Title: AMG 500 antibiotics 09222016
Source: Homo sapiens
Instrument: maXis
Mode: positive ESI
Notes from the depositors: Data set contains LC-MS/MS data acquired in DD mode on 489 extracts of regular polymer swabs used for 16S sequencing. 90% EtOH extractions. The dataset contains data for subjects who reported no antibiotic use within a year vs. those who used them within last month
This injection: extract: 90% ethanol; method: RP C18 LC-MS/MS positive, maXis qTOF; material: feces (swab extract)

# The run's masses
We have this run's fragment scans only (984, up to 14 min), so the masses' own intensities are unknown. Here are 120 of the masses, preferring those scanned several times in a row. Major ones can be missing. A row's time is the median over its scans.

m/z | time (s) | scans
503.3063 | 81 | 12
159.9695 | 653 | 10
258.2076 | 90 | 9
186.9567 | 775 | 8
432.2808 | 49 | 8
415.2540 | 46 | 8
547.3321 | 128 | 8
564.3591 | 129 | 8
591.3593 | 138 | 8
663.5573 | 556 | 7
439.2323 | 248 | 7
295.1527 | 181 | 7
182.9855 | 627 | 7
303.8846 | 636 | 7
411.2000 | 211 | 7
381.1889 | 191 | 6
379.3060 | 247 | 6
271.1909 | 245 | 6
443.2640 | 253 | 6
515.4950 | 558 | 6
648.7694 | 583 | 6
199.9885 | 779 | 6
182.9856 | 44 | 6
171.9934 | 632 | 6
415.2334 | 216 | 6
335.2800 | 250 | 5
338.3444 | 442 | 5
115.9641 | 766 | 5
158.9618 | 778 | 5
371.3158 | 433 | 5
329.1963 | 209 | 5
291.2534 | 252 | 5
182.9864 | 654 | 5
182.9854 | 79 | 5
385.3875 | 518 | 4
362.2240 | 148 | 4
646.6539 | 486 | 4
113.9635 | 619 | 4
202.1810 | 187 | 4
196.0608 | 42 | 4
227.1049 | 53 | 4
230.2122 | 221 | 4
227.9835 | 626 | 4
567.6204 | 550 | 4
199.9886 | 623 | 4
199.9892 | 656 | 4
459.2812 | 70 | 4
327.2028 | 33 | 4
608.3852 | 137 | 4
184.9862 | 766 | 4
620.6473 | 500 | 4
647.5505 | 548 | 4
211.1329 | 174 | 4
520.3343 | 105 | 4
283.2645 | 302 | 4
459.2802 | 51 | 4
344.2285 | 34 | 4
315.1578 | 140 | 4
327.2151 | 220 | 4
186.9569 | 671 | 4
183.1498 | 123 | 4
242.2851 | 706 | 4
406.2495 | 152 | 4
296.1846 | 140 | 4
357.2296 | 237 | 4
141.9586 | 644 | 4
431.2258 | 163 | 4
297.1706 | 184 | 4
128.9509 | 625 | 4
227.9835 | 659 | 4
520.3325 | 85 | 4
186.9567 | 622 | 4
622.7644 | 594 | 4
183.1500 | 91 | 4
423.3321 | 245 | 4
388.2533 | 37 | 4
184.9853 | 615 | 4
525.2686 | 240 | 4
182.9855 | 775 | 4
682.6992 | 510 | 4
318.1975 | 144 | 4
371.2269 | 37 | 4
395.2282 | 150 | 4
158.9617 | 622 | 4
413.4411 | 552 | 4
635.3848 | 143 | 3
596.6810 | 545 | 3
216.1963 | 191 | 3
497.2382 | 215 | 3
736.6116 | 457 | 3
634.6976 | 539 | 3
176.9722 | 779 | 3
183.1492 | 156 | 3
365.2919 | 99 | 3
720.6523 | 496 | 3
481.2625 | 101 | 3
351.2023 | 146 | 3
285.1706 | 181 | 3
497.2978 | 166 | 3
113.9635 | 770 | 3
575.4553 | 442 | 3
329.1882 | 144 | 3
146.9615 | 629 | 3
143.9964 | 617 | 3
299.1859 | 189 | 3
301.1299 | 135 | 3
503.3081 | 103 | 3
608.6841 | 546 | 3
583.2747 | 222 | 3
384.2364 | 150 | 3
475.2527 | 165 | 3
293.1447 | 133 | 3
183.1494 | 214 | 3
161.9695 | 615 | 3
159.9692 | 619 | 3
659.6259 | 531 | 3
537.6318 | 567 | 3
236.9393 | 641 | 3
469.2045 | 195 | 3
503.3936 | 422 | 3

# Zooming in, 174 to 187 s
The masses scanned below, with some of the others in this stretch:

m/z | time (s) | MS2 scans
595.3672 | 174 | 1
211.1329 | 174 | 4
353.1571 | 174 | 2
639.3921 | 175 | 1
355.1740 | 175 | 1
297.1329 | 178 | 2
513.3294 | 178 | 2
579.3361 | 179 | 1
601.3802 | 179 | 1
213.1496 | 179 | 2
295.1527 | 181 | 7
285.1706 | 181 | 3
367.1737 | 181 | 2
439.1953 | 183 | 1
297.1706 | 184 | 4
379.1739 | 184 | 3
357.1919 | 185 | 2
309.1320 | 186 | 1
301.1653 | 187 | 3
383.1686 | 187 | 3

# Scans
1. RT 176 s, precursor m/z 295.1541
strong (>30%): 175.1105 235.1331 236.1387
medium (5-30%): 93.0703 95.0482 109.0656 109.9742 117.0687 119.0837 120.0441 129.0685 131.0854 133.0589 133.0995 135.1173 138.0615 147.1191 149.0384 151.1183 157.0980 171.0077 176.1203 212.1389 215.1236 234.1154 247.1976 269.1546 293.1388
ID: Ion C16H23O5+, likely [M+H]+ of C16H22O5; structure open.
Annotated peaks:
- 235.1331 C14H19O3+ loss of C2H4O2
- 176.1203 C12H16O+•
- 175.1105 C12H15O+
- 135.1173 C10H15+
- 131.0854 C10H11+
- 117.0687 C9H9+
- 109.0656 C7H9O+
- 95.0482 C6H7O+
- 93.0703 C7H9+

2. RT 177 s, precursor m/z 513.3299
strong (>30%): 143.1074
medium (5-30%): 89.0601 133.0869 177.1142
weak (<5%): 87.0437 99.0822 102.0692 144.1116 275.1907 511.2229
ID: [M+H]+ of C24H48O11; best candidate, uncertain: CCCCCC(=O)OCCOCCOCCOCCOCCOCCOCCOCCOCCO.
Chance of each structure for C24H48O11 [M+H]+:
- CCCCCC(=O)OCCOCCOCCOCCOCCOCCOCCOCCOCCO (0.57)
- other (0.43)
Annotated peaks:
- 143.1074 C8H15O2+
- 133.0869 C6H13O3+
- 89.0601 C4H9O2+

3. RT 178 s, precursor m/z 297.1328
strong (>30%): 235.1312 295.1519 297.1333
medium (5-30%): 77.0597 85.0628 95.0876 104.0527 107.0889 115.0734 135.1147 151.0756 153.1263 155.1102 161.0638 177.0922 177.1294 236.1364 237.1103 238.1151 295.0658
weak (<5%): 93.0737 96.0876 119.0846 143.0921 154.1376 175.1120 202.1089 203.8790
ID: Mass differences fit C2H4O2 to 237.1103. By mass alone: 143.0921 C5H11N4O+, 77.0597 C3H9O2+. Formula: undetermined. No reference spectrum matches.

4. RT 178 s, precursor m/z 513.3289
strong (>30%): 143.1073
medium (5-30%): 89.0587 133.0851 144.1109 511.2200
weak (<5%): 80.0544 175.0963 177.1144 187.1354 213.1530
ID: [M+H]+ of C24H48O11; best candidate, uncertain: CCCCCC(=O)OCCOCCOCCOCCOCCOCCOCCOCCOCCO.
Chance of each structure for C24H48O11 [M+H]+:
- CCCCCC(=O)OCCOCCOCCOCCOCCOCCOCCOCCOCCO (0.56)
- other (0.44)
Annotated peaks:
- 143.1073 C8H15O2+
- 133.0851 C6H13O3+
- 89.0587 C4H9O2+

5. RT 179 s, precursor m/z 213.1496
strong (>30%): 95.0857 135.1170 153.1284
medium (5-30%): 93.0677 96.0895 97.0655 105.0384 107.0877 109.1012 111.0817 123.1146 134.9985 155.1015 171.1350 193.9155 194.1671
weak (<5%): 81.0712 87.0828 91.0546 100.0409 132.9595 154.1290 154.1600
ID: Composition C12H21O3+; not identified further. A better scan would help confirm this.
Annotated peaks:
- 135.1170 C10H15+ loss of C2H6O3
- 109.1012 C8H13+
- 97.0655 C6H9O+
- 95.0857 C7H11+
- 91.0546 C7H7+

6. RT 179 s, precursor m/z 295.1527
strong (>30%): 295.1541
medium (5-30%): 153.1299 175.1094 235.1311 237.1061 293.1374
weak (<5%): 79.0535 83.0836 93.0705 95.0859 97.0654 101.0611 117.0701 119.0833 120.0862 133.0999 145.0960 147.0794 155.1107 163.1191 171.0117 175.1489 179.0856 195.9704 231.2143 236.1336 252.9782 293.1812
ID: Mass differences fit C2H4O2 to 235.1311, C6H10O5 to 133.0999. By mass alone: 145.0960 C6H13N2O2+, 117.0701 C9H9+, 97.0654 C6H9O+, 95.0859 C7H11+, 93.0705 C7H9+, 79.0535 C6H7+. Formula: undetermined. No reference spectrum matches.

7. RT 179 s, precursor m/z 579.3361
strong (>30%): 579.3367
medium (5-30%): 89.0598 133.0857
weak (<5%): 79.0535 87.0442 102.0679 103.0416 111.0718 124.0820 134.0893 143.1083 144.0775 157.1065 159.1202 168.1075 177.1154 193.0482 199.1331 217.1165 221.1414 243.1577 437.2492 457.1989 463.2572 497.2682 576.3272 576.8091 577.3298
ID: Composition C28H51O12+; not identified further.
Chance of each structure for C28H50O12 [M+H]+:
- OCCOCCOCCOCCOCCOCCOCCOCCOCCOCCOCCOc1ccccc1 (0.20)
- C#CCOCCOCCOCCOCCOCCOCCOCCOCCOCCOCCOCCOCC#C (0.08)
- other (0.72)
Annotated peaks:
- 243.1577 C13H23O4+
- 199.1331 C11H19O3+
- 193.0482 C10H9O4+
- 133.0857 C6H13O3+
- 89.0598 C4H9O2+
- 87.0442 C4H7O2+
- 79.0535 C6H7+

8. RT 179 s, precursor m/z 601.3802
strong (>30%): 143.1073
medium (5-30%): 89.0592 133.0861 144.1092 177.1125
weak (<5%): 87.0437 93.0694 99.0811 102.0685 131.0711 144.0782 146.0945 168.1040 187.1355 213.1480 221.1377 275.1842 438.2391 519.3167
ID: Tentative composition C28H57O13+.
Chance of each structure for C28H56O13 [M+H]+:
- CCCCCC(=O)OCCOCCOCCOCCOCCOCCOCCOCCOCCOCCOCCO (0.48)
- other (0.52)
Annotated peaks:
- 213.1480 C12H21O3+
- 177.1125 C8H17O4+
- 143.1073 C8H15O2+
- 133.0861 C6H13O3+
- 89.0592 C4H9O2+

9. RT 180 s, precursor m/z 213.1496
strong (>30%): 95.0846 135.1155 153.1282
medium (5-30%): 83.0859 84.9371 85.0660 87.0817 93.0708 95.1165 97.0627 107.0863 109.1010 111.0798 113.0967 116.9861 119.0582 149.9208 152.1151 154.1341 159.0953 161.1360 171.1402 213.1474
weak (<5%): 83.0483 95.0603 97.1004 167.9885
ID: Composition C12H21O3+; not identified further. A better scan would help confirm this.
Annotated peaks:
- 213.1474 C12H21O3+ precursor
- 153.1282 C10H17O+ loss of C2H4O2
- 113.0967 C7H13O+
- 111.0798 C7H11O+
- 109.1010 C8H13+
- 107.0863 C8H11+
- 97.1004 C7H13+
- 95.0846 C7H11+
- 93.0708 C7H9+
- 83.0859 C6H11+
- 83.0483 C5H7O+

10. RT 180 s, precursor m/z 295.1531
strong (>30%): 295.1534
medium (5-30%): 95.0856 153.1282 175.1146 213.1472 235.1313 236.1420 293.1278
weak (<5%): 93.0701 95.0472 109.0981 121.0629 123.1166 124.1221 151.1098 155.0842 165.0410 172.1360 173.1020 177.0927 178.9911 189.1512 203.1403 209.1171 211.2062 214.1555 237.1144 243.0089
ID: Tentative composition C14H24NaO5+. A better scan would help confirm this.
Chance of each structure for C14H24O5 [M+Na]+:
- CC(=O)OC1CC(C(C)(C)O)C(OC(C)=O)CC1C (0.11)
- other (0.89)
Annotated peaks:
- 295.1534 C14H24NaO5+ precursor
- 236.1420 C14H20O3+•
- 235.1313 C12H20NaO3+ loss of C2H4O2
- 209.1171 C12H17O3+
- 203.1403 C12H20NaO+ loss of C2H4O4
- 153.1282 C10H17O+
- 151.1098 C8H16NaO+
- 123.1166 C9H15+
- 121.0629 C6H10NaO+
- 95.0856 C7H11+
- 95.0472 C4H8NaO+
- 93.0701 C7H9+

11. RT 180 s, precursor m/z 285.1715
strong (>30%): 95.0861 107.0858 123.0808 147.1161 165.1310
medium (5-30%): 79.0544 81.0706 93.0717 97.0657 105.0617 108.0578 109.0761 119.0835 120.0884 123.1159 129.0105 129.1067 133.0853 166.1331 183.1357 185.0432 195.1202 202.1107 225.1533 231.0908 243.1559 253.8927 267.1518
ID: Ion C15H25O5+, likely [M+H]+ of C15H24O5; structure open. A better scan would help confirm this.
Chance of each structure for C15H24O5 [M+H]+:
- CC(=O)OCC1C2OC(C(C)C2C)C1(C)COC(C)=O (0.06)
- CC(=O)OCCC12OC1(C)CC(OC(C)=O)CC2(C)C (0.05)
- CC(=O)OCCC(=O)C1(C)CC(OC(C)=O)CC1(C)C (0.05)
- C=CCC1OC(COC(C)=O)C(OC(C)=O)C(C)C1C (0.04)
- other (0.80)
Annotated peaks:
- 185.0432 C8H9O5+
- 147.1161 C11H15+
- 133.0853 C6H13O3+
- 123.1159 C9H15+
- 123.0808 C8H11O+
- 107.0858 C8H11+
- 97.0657 C6H9O+
- 95.0861 C7H11+
- 81.0706 C6H9+
- 79.0544 C6H7+

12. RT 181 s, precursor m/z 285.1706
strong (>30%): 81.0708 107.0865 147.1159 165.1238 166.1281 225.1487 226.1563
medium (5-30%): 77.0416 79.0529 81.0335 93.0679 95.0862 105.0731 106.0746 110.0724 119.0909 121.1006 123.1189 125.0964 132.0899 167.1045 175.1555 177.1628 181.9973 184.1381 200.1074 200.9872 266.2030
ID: Tentative composition C15H25O5+.

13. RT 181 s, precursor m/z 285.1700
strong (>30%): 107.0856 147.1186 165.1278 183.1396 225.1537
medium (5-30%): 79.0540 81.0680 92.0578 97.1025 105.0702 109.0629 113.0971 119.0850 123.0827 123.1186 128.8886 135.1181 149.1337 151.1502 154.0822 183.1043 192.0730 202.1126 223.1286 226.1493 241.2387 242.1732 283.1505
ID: Ion C15H25O5+, likely [M+H]+ of C15H24O5; structure open.

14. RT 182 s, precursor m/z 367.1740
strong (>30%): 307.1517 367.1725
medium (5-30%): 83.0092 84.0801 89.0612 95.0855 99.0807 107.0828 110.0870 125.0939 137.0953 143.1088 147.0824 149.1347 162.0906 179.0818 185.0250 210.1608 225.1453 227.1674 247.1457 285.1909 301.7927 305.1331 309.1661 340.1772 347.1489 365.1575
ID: Mass differences fit C2H4O2 to 307.1517. By mass alone: 99.0807 C6H11O+, 95.0855 C7H11+, 84.0801 C5H10N+. Formula: undetermined. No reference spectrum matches.

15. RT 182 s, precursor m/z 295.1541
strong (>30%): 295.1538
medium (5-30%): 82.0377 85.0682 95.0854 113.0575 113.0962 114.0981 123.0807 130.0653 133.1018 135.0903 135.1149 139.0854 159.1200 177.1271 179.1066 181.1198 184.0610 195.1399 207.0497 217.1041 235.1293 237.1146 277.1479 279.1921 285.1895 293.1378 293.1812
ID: Composition C16H23O5+; not identified further. A better scan would help confirm this.

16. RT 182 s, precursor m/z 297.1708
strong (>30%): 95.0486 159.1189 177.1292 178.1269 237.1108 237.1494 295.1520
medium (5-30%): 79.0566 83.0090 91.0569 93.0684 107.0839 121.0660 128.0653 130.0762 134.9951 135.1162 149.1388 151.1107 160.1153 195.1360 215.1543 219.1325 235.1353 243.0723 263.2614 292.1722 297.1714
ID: Tentative composition C16H25O5+. A better scan would help confirm this.

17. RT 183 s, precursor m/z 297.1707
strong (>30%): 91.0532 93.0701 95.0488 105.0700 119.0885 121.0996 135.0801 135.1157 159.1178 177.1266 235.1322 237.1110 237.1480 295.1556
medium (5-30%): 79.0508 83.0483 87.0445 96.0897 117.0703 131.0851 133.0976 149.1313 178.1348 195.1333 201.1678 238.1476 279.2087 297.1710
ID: Tentative composition C16H25O5+.
Annotated peaks:
- 297.1710 C16H25O5+ precursor
- 237.1480 C14H21O3+ loss of C2H4O2
- 237.1110 C13H17O4+ loss of C3H8O
- 235.1322 C14H19O3+ loss of C2H6O2
- 178.1348 C12H18O+•
- 177.1266 C12H17O+
- 149.1313 C11H17+
- 135.1157 C10H15+
- 135.0801 C9H11O+
- 131.0851 C10H11+
- 117.0703 C9H9+
- 105.0700 C8H9+
- 95.0488 C6H7O+
- 93.0701 C7H9+
- 91.0532 C7H7+
- 87.0445 C4H7O2+
- 83.0483 C5H7O+

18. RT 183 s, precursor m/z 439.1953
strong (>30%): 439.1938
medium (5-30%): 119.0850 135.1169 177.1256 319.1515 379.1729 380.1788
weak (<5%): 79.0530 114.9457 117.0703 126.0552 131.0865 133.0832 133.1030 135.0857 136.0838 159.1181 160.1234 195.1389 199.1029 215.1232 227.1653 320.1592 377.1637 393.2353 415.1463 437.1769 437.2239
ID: Ion C20H32NaO9+, likely [M+Na]+ of C20H32O9; structure open. Class: Carboxylic acids and derivatives.
Chance of each structure for C20H32O9 [M+Na]+:
- CCCCC(OC(C)=O)C(OC(C)=O)C(OC(C)=O)C(CCCC=O)OC(C)=O (0.08)
- CC(=O)OC(C)CC(CC(CC1CC(OC(C)=O)CCO1)OC(C)=O)OC(C)=O (0.07)
- other (0.85)
Annotated peaks:
- 439.1938 C20H32NaO9+ precursor
- 379.1729 C18H28NaO7+ loss of C2H4O2
- 319.1515 C16H24NaO5+
- 227.1653 C13H23O3+
- 195.1389 C12H19O2+
- 177.1256 C10H18NaO+
- 135.1169 C10H15+
- 119.0850 C9H11+
- 117.0703 C9H9+

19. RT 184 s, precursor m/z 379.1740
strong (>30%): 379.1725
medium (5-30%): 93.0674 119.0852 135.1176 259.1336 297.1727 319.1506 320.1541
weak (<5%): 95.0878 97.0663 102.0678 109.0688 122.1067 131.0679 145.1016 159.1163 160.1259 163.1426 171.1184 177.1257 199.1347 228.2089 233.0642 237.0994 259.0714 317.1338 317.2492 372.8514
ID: Ion C18H28NaO7+, likely [M+Na]+ of C18H28O7; structure open. Class: Carboxylic acids and derivatives. A better scan would help confirm this.
Annotated peaks:
- 379.1725 C18H28NaO7+ precursor
- 319.1506 C16H24NaO5+ loss of C2H4O2
- 317.1338 C16H22NaO5+ loss of C2H6O2
- 259.1336 C16H19O3+
- 177.1257 C10H18NaO+
- 159.1163 C12H15+
- 145.1016 C11H13+
- 135.1176 C10H15+
- 119.0852 C9H11+

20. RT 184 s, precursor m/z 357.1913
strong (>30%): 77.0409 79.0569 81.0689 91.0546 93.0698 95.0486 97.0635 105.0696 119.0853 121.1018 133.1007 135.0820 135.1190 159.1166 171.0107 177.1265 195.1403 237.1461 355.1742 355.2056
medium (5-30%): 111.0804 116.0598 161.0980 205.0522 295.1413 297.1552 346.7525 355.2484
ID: Appears at about the same time as scan 19, and the two masses fit one molecule, C18H28O7, as [M+Na]+ there and [M+H]+ here. So this ion is probably C18H29O7+.

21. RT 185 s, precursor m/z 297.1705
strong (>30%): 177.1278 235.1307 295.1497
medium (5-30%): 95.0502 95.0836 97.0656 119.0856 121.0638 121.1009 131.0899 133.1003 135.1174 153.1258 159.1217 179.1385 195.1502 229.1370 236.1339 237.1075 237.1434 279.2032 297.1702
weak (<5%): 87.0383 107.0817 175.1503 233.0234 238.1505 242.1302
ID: Tentative composition C16H25O5+. A better scan would help confirm this.

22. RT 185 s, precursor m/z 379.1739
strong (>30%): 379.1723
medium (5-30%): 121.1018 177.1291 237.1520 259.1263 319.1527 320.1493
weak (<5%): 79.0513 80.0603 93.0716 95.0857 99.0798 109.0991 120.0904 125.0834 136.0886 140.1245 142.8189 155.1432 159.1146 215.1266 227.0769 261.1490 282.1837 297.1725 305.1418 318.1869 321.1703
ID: Tentative composition C18H28NaO7+. A better scan would help confirm this.

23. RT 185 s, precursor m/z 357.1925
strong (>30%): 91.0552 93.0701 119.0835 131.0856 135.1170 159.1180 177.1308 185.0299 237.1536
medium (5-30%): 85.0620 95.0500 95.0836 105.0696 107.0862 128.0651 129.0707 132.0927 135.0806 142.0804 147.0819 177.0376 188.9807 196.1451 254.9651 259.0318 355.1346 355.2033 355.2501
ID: Elutes with scan 19, and together they fit one molecule, C18H28O7, as [M+Na]+ there and [M+H]+ here. The ion is then C18H29O7+.

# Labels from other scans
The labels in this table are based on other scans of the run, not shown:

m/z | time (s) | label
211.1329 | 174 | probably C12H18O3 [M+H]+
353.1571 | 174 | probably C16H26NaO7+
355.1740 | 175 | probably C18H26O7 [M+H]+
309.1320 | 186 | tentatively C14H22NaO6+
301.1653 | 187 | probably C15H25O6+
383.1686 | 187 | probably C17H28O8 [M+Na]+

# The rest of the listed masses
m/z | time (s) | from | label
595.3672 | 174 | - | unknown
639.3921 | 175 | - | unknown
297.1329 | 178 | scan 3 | unknown
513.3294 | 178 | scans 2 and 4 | tentatively CCCCCC(=O)OCCOCCOCCOCCOCCOCCOCCOCCOCCO, C24H48O11 [M+H]+, usually a lab contaminant
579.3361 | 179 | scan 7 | C28H51O12+
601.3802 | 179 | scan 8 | tentatively C28H57O13+
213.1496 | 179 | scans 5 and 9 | probably C12H21O3+
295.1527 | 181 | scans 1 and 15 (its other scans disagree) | probably C16H22O5 [M+H]+
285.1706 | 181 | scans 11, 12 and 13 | probably C15H24O5 [M+H]+
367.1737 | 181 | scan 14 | unknown
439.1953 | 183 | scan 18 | probably C20H32O9 [M+Na]+
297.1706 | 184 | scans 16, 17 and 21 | tentatively C16H25O5+
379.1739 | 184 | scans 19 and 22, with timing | probably [M+Na]+ of the molecule that gives 357.1919 (C18H28O7)
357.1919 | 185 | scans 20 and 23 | probably C18H28O7 [M+H]+

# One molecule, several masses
- At 185 s, 2 masses probably come from one molecule, C18H28O7: 357.1919 [M+H]+ and 379.1739 [M+Na]+.